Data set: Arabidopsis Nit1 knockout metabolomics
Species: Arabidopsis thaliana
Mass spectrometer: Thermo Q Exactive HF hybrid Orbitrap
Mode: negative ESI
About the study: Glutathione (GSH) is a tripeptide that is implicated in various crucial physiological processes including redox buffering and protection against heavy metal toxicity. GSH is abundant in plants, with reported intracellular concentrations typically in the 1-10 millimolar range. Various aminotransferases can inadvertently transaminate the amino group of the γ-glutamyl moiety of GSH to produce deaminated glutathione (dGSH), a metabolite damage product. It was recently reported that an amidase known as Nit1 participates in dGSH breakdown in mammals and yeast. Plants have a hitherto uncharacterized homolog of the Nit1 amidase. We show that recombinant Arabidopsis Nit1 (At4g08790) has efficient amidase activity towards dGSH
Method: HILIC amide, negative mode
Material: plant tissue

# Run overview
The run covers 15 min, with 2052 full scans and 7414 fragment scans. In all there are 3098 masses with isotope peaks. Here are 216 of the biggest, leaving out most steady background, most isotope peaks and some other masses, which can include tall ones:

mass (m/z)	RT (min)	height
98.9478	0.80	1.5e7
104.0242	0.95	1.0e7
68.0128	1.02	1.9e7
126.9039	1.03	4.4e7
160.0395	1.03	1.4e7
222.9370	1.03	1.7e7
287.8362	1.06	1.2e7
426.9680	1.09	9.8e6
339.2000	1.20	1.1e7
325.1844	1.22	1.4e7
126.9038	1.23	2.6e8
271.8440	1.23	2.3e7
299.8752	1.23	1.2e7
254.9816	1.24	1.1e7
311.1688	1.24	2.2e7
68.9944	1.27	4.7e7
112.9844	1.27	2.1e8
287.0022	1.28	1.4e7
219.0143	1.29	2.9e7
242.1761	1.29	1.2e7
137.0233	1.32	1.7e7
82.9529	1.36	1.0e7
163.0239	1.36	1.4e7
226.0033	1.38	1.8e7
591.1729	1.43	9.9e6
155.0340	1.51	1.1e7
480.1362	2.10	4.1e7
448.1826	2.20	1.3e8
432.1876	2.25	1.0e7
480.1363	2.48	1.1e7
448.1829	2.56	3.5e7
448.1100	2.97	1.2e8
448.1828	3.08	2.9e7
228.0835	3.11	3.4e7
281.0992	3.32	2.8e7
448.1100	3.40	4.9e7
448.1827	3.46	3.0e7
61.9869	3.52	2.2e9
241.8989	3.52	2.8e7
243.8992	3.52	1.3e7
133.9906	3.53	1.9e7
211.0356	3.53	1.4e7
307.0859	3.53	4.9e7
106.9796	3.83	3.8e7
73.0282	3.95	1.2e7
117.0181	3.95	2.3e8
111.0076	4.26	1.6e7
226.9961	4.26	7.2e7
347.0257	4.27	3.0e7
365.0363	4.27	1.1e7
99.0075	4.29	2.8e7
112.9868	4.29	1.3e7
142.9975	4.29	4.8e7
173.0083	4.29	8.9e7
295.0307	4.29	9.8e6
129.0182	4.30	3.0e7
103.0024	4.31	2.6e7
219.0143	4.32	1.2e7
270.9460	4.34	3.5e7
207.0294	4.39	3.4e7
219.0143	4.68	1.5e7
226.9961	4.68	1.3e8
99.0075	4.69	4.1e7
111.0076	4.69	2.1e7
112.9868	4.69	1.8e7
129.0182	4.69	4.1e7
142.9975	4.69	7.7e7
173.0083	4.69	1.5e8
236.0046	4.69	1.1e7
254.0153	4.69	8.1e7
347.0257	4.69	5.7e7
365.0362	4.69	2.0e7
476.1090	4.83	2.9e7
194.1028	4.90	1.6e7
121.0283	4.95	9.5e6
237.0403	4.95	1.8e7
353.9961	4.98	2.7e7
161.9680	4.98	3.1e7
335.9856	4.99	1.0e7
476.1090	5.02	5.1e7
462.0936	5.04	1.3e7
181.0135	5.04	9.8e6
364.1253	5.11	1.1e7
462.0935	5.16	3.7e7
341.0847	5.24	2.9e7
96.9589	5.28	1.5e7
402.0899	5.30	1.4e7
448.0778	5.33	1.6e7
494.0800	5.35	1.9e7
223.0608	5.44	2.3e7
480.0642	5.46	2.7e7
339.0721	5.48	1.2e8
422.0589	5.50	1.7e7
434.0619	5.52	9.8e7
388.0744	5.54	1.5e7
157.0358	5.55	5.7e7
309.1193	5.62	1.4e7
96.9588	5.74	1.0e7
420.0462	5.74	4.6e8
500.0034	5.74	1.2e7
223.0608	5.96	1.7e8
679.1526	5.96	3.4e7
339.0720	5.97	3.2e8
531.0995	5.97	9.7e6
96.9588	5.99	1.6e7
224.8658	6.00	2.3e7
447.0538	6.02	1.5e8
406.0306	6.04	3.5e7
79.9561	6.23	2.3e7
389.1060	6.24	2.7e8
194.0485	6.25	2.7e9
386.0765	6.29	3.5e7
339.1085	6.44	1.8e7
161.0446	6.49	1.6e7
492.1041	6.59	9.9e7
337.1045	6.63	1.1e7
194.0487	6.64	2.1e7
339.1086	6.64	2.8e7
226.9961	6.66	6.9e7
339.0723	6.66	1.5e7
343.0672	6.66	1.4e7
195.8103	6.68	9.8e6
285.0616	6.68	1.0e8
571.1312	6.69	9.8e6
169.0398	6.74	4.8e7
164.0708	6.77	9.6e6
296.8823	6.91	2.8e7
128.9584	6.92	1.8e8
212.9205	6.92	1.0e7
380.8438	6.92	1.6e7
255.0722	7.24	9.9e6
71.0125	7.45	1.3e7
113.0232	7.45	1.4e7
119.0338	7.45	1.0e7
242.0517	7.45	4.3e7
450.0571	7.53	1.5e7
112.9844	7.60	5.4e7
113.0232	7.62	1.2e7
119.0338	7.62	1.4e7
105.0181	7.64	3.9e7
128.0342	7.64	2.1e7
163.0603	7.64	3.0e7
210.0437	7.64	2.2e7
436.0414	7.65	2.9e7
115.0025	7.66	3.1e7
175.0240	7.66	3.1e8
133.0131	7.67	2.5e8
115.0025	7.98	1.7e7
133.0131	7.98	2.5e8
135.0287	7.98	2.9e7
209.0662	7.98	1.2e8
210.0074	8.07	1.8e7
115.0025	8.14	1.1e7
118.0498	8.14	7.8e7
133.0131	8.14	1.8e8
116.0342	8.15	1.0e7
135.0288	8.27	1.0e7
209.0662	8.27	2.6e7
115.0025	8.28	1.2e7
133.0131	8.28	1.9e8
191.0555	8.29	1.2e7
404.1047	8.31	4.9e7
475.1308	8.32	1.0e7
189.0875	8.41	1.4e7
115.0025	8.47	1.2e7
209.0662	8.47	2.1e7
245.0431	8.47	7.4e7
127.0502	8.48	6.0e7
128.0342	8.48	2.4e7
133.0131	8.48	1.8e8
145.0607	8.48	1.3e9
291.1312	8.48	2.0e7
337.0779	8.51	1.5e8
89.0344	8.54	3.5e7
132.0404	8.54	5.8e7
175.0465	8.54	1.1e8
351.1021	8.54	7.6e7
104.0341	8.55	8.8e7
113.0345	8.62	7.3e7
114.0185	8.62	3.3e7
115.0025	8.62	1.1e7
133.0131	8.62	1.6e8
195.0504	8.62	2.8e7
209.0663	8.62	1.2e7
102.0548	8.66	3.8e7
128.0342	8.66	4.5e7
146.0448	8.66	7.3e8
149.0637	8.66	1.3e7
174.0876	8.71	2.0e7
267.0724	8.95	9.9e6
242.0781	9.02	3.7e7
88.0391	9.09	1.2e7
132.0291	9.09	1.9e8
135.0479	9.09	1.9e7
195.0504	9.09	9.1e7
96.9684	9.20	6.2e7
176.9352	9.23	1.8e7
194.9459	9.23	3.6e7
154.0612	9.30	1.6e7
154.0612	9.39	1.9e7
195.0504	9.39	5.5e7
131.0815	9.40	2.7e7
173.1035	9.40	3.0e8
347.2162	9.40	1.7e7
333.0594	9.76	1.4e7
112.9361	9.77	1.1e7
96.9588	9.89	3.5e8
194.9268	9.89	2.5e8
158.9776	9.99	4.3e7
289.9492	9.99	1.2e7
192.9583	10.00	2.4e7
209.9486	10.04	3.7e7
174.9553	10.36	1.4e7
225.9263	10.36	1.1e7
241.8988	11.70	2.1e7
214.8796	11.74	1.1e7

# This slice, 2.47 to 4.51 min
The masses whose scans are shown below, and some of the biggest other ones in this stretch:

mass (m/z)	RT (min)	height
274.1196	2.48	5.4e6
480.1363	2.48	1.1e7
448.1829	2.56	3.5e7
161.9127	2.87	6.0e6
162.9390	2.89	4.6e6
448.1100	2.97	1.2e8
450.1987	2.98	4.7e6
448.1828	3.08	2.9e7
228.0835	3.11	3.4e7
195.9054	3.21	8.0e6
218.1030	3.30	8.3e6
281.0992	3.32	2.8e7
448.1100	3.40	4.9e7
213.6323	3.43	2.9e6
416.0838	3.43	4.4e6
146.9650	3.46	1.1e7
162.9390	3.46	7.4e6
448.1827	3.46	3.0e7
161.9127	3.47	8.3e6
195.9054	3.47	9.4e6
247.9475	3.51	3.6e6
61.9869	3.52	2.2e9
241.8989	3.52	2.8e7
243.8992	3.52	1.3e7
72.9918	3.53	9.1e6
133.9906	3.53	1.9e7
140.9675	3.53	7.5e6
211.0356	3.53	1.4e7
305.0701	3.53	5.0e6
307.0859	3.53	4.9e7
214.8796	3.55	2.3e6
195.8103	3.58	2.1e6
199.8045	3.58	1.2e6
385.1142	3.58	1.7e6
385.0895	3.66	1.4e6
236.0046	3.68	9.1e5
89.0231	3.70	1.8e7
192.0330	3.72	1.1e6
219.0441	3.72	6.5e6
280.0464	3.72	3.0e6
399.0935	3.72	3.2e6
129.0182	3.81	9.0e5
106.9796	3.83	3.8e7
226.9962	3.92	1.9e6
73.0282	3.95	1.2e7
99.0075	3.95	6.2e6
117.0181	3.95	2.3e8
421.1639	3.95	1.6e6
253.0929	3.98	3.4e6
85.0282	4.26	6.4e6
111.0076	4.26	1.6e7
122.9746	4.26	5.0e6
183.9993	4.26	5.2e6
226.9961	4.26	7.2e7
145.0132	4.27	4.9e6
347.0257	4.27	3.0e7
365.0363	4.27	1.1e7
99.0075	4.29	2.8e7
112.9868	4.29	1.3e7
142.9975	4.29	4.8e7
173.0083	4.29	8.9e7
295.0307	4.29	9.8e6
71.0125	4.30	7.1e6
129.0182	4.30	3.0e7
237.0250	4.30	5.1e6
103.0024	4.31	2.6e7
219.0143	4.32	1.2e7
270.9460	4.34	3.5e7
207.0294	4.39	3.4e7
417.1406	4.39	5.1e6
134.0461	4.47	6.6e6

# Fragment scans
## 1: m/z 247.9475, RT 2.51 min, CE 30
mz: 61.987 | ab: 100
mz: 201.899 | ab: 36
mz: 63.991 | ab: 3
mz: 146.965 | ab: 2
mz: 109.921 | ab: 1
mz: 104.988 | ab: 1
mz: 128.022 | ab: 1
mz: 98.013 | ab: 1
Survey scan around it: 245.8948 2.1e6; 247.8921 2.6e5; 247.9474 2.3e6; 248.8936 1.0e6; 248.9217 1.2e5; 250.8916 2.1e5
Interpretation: Reads as inorganic or metal-containing ion.

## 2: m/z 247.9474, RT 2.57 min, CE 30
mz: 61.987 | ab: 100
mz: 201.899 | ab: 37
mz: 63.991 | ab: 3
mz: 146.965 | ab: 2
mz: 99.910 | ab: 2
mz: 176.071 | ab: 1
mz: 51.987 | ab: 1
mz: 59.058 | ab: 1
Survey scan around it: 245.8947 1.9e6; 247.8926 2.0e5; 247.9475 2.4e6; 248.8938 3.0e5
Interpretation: Reads as inorganic or metal-containing ion.

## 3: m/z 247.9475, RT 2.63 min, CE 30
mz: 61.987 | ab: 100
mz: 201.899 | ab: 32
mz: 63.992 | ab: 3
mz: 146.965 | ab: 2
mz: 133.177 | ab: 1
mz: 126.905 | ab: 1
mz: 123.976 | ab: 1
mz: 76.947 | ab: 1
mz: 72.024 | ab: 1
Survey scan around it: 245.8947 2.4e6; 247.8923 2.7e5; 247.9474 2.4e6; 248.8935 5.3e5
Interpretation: Reads as inorganic or metal-containing ion.

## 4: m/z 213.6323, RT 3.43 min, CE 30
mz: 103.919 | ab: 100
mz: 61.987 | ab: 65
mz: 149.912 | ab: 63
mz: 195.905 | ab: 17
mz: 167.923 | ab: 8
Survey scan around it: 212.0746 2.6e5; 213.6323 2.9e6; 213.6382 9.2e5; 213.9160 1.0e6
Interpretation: Reads as inorganic or metal-containing ion.

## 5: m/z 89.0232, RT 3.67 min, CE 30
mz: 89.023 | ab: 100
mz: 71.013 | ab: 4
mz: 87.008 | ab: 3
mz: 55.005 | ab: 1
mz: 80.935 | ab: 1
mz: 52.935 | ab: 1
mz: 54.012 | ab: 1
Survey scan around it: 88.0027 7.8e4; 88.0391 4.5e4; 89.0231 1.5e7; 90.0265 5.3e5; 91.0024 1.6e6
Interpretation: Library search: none. No confident formula. Losses from the precursor: H2O to 71.013. Fragments with one fitting formula: 87.008 C3H3O3-, 71.013 C3H3O2-.

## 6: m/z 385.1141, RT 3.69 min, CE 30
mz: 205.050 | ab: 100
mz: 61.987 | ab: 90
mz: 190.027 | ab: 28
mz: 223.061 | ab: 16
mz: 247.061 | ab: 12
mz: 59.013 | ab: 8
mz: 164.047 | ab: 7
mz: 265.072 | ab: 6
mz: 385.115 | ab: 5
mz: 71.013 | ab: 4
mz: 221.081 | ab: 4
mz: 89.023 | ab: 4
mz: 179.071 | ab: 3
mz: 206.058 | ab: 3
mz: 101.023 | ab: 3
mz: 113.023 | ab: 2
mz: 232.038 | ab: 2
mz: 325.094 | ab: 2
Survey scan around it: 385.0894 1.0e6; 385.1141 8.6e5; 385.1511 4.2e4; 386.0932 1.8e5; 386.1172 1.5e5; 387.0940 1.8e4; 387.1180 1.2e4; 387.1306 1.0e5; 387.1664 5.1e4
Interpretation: The ion is C17H21O10-. The spectrum may be mixed.

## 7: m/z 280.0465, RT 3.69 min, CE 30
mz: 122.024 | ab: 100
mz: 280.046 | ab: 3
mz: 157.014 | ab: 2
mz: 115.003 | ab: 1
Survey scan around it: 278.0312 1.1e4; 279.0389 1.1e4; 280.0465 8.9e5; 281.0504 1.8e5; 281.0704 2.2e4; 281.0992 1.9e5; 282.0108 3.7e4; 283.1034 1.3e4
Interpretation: C12H10NO7-; most likely C12H11NO7 as [M-H]-. No structure assigned. Likely class: Pyridines and derivatives.
Candidates for C12H11NO7 [M-H]-, with the chance of each: O=C1OC(C(O)COC(=O)c2cccnc2)C(O)=C1O, p=0.46 | O=C1OC(C(O)CO)C(OC(=O)c2cccnc2)=C1O, p=0.24 | not listed, p=0.30
Fragment ions: 280.046: C12H10NO7- precursor | 122.024: C6H4NO2-

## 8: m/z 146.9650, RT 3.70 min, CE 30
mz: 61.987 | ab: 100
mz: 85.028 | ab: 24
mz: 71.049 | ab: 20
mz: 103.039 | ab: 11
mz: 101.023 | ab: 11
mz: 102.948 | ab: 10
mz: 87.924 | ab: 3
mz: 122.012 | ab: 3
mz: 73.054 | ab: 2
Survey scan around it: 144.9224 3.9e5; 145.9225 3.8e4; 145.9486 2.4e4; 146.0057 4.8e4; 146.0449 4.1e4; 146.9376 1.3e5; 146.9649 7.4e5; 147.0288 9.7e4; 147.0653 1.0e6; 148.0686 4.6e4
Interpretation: Reads as inorganic or metal-containing ion. This scan alone may not settle the call. The spectrum may be mixed.

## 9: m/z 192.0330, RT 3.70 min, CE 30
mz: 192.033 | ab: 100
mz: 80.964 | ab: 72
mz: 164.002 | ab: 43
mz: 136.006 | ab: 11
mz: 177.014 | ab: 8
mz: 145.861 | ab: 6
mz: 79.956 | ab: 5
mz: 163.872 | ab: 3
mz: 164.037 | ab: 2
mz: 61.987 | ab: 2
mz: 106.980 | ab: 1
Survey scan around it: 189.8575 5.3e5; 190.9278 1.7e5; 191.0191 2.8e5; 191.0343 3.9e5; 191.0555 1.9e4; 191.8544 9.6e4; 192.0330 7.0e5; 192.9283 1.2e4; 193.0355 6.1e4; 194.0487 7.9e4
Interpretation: Reads as inorganic or metal-containing ion.

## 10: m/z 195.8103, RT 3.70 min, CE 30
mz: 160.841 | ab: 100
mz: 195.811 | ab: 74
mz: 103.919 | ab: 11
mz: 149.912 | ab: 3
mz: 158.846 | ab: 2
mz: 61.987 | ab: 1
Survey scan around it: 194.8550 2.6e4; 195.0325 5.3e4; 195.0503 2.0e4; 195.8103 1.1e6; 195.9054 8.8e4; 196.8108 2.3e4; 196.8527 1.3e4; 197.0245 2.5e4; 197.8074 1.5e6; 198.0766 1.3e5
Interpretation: Reads as inorganic or metal-containing ion.

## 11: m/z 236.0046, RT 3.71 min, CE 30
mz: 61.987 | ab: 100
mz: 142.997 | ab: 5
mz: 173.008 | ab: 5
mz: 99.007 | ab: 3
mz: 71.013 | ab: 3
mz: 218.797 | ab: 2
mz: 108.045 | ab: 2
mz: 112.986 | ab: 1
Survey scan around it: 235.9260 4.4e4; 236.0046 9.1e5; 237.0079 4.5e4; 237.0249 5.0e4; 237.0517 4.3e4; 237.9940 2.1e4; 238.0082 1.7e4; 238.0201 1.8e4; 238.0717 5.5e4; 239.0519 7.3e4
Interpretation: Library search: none. Tentative formulas, best first: C6H6NO9-, score 0.57; C7H10NO4S2-, score 0.42. Fragments with one fitting formula: 142.997 C5H3O5-.

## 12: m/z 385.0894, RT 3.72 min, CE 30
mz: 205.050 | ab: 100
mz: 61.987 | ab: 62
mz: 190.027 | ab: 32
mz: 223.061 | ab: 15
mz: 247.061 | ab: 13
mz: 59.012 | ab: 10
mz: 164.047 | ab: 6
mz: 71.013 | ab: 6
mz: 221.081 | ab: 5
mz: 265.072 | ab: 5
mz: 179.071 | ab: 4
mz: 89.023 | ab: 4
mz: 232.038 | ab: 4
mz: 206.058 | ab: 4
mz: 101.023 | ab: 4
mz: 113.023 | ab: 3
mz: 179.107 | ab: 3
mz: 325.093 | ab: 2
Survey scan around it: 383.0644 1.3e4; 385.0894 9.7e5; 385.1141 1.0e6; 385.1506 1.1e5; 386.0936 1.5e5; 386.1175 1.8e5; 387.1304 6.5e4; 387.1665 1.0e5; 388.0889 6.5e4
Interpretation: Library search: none. Tentative formulas, best first: C16H21N2O5S2-, score 0.46. Fragments with one fitting formula: 71.013 C3H3O2-, 59.012 C2H3O2-. The spectrum may be mixed.

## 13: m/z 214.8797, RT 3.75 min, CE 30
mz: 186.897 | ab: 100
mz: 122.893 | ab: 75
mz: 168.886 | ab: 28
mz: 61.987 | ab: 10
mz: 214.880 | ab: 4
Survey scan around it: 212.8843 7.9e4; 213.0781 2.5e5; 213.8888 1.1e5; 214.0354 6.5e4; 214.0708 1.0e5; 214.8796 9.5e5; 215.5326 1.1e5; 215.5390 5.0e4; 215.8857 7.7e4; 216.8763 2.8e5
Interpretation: Reads as inorganic or metal-containing ion.

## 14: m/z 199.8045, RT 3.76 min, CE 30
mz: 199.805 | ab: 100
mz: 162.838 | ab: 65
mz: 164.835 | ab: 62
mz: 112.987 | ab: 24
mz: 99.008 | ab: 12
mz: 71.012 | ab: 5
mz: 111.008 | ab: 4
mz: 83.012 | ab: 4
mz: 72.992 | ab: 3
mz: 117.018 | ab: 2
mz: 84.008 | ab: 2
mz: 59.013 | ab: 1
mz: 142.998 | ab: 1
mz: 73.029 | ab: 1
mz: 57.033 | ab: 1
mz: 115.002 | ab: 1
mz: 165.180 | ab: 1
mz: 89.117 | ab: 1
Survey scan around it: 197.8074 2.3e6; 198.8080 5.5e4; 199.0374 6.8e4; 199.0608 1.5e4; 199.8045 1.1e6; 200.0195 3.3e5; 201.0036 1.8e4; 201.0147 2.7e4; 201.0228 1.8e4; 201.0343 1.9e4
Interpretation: Reads as inorganic or metal-containing ion.

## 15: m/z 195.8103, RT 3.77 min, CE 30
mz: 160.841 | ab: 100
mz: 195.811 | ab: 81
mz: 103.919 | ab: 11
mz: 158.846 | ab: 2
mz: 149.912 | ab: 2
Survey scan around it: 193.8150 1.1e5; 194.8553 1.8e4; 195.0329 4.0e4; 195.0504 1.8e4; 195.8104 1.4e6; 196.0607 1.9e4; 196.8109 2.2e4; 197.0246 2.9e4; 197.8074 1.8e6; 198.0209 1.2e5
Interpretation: Reads as inorganic or metal-containing ion.

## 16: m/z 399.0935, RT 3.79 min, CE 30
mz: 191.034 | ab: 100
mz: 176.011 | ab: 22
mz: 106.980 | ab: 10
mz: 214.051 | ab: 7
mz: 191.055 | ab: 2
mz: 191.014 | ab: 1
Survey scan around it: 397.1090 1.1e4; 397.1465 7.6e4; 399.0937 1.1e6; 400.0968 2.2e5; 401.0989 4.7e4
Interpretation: Tentatively Scopolin, COc1cc2ccc(=O)oc2cc1OC1OC(CO)C(O)C(O)C1O or a related isomer (C16H18O9, [M+HCOO]-).
Fragment ions: 191.034: C10H7O4-

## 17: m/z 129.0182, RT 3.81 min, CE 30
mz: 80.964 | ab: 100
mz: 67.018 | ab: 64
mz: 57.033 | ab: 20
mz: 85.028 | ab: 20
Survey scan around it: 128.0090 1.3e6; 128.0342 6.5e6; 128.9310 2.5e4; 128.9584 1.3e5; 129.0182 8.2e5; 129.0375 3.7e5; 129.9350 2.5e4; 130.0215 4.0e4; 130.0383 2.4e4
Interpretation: The ion is C5H5O4-.
Fragment ions: 85.028: C4H5O2- | 67.018: C4H3O- | 57.033: C3H5O-

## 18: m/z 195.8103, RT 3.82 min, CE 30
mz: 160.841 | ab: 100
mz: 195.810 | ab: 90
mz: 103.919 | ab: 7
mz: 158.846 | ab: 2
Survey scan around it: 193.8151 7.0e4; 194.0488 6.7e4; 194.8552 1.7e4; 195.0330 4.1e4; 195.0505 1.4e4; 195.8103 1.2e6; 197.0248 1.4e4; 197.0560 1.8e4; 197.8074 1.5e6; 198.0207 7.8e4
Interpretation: Reads as inorganic or metal-containing ion.

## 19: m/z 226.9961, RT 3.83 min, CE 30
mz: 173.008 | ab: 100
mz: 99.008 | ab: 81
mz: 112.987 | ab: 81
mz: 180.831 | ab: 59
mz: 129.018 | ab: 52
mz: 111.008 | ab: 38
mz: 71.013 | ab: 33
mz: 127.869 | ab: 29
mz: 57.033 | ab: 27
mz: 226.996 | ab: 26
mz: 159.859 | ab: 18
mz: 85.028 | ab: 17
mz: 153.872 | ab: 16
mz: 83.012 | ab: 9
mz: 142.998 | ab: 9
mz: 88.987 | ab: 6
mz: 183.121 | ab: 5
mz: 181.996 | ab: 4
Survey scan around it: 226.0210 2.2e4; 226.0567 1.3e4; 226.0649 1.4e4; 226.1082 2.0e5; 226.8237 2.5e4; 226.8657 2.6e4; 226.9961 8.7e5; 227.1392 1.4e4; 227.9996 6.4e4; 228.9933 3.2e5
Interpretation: Tentative composition C6H8ClO7-.
Candidates for C6H8O7 [M+Cl]-, with the chance of each: O=C1OC(C(O)CO)C2(O)OC12O, p=0.13 | 5-[(1S)-1,2-dihydroxyethyl]-3,3-dihydroxyoxolane-2,4-dione, O=C1OC(C(O)CO)C(=O)C1(O)O, p=0.12 | not listed, p=0.75
Fragment ions: 226.996: C6H8ClO7- precursor | 173.008: C6H5O6- | 142.998: C5H3O5- | 129.018: C5H5O4- | 112.987: C4HO4- | 111.008: C5H3O3- | 99.008: C4H3O3- | 88.987: C2HO4- | 85.028: C4H5O2- | 83.012: C4H3O2- | 71.013: C3H3O2- | 57.033: C3H5O-

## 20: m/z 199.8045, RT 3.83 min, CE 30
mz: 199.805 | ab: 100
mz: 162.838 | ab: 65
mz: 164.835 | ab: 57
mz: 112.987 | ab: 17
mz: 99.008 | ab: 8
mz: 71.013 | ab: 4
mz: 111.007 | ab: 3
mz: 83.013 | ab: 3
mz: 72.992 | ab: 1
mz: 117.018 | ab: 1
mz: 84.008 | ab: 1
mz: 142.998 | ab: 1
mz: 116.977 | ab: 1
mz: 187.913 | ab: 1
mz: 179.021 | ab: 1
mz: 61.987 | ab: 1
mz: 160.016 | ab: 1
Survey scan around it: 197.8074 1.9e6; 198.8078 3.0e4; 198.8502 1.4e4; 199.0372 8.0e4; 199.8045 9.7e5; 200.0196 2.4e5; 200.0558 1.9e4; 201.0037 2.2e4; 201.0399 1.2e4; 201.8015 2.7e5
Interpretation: Reads as inorganic or metal-containing ion.

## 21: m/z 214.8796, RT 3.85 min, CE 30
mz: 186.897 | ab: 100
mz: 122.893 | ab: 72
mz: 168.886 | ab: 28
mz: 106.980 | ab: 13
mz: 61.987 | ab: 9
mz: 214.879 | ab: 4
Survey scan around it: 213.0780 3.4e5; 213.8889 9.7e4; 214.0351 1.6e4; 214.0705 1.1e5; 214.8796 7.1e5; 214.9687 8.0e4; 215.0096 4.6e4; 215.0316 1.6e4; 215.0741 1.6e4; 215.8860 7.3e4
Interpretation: Reads as inorganic or metal-containing ion.

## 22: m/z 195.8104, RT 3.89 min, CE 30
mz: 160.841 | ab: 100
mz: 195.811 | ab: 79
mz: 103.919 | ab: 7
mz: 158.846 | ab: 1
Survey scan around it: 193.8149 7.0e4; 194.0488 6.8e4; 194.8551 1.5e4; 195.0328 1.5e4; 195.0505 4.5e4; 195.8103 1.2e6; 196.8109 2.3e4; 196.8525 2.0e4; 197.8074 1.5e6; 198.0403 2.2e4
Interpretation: Reads as inorganic or metal-containing ion.

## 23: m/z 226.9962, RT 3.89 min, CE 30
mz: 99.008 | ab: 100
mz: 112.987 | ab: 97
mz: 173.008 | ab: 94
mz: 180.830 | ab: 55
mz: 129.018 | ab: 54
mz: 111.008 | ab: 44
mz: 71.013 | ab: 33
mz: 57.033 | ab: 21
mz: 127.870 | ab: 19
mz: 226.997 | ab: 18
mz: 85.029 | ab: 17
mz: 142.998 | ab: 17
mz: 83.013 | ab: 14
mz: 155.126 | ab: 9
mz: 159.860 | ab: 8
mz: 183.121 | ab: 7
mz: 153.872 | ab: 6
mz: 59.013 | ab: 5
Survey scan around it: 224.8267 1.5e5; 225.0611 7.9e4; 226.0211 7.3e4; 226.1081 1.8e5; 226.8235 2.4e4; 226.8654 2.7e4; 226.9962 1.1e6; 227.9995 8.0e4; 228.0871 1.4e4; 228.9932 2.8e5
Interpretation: Tentative composition C6H8ClO7-.
Candidates for C6H8O7 [M+Cl]-, with the chance of each: O=C1OC(C(O)CO)C2(O)OC12O, p=0.13 | 5-[(1S)-1,2-dihydroxyethyl]-3,3-dihydroxyoxolane-2,4-dione, O=C1OC(C(O)CO)C(=O)C1(O)O, p=0.12 | not listed, p=0.75
Fragment ions: 226.997: C6H8ClO7- precursor | 173.008: C6H5O6- | 142.998: C5H3O5- | 129.018: C5H5O4- | 112.987: C4HO4- | 111.008: C5H3O3- | 99.008: C4H3O3- | 85.029: C4H5O2- | 83.013: C4H3O2- | 71.013: C3H3O2- | 59.013: C2H3O2- | 57.033: C3H5O-

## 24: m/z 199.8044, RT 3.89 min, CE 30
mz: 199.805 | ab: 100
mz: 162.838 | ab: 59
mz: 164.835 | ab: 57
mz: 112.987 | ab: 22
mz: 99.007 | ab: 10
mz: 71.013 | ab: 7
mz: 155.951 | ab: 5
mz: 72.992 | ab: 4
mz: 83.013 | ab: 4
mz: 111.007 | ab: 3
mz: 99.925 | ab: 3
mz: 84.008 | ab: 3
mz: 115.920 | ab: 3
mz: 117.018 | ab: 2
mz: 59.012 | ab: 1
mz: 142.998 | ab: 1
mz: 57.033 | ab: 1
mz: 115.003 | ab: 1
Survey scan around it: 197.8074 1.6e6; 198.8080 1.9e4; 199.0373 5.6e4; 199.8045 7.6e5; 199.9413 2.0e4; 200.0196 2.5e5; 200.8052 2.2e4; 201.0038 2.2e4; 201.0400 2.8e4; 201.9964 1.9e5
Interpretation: Reads as inorganic or metal-containing ion.

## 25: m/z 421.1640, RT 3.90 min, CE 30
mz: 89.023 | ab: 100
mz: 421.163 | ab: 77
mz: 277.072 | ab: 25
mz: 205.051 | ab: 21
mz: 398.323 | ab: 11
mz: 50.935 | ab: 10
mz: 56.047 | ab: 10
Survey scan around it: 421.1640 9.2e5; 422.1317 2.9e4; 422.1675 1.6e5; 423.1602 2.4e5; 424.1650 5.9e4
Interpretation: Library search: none. Tentative formulas, best first: C17H29N2O8S-, score 0.11. Fragments with one fitting formula: 89.023 C3H5O3-.

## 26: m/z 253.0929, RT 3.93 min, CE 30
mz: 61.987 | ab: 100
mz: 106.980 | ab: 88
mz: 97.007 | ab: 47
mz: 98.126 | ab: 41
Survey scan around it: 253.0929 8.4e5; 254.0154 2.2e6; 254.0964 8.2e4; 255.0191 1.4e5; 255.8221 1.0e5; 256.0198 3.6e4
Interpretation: Tentative composition C9H17O8-. This scan alone may not settle the call. Much of the strong signal is not assigned to this ion.

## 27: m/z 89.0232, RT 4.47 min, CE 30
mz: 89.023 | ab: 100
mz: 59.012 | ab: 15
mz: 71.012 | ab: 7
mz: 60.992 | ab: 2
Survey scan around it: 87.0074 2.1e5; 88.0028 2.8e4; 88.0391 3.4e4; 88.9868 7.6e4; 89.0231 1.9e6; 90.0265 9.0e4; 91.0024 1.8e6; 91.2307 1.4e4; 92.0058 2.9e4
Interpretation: C3H5O3-; most likely C3H6O3 as [M-H]-. No structure assigned.
Fragment ions: 89.023: C3H5O3- precursor | 71.012: C3H3O2- | 60.992: CHO3- | 59.012: C2H3O2-

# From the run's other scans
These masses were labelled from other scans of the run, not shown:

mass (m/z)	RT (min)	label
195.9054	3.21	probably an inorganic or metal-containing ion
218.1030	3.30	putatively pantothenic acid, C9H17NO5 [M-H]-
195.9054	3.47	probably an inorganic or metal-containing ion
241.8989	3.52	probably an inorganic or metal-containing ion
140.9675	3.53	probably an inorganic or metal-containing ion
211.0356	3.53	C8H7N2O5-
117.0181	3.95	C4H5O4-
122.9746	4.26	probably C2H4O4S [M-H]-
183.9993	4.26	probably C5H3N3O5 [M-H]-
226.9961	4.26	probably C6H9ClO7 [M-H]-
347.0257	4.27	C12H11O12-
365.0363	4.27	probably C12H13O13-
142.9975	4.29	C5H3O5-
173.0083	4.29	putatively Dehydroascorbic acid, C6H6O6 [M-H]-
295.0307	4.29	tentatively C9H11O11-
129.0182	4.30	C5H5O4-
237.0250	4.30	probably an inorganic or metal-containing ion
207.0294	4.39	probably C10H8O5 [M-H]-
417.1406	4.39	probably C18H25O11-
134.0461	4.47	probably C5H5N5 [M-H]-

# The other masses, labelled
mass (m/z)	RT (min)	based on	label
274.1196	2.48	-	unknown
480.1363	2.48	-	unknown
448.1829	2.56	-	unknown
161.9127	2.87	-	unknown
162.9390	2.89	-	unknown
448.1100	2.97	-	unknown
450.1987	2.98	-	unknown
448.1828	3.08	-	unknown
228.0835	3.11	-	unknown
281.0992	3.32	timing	probably [M+NO3]- of the molecule that gives 218.1030 (putatively pantothenic acid)
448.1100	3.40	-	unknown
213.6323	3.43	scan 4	probably an inorganic or metal-containing ion
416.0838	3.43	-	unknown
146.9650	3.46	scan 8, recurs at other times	probably an inorganic or metal-containing ion (perhaps background, or a peak's tail)
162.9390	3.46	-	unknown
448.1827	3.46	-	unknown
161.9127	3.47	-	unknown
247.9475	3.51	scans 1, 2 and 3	probably an inorganic or metal-containing ion
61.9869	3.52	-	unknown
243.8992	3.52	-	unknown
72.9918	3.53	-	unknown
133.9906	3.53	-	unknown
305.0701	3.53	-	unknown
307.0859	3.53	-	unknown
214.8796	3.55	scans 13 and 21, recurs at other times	probably an inorganic or metal-containing ion (perhaps background, or a peak's tail)
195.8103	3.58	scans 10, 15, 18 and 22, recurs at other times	probably an inorganic or metal-containing ion (perhaps background, or a peak's tail)
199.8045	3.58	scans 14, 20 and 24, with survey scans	probably an isotope peak of 197.8074
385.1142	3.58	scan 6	probably C17H21O10- (the spectrum may be mixed)
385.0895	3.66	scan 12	unknown
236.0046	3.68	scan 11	unknown
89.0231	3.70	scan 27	probably C3H6O3 [M-H]-
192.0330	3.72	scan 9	probably an inorganic or metal-containing ion
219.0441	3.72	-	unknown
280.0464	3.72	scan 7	probably C12H11NO7 [M-H]-
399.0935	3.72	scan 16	tentatively Scopolin or an isomer, C16H18O9 [M+HCOO]-
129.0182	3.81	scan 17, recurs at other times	C5H5O4- (perhaps background, or a peak's tail)
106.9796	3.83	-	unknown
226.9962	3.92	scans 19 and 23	tentatively C6H8ClO7-
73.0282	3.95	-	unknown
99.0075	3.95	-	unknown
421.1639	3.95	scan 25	unknown
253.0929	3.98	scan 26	tentatively C9H17O8- (the spectrum may be mixed)
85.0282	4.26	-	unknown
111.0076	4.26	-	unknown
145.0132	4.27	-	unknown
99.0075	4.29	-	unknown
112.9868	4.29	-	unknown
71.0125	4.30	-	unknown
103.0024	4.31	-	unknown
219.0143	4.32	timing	probably [M+HCOO]- of the molecule that gives 173.0083 (putatively Dehydroascorbic acid)
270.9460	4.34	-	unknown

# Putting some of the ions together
- At 3.30 min, 2 masses probably come from one molecule, putatively pantothenic acid (C9H17NO5): 218.1030 [M-H]- and 281.0992 [M+NO3]-.
- At 4.29 min, 2 masses probably come from one molecule, putatively Dehydroascorbic acid (C6H6O6): 173.0083 [M-H]- and 219.0143 [M+HCOO]-.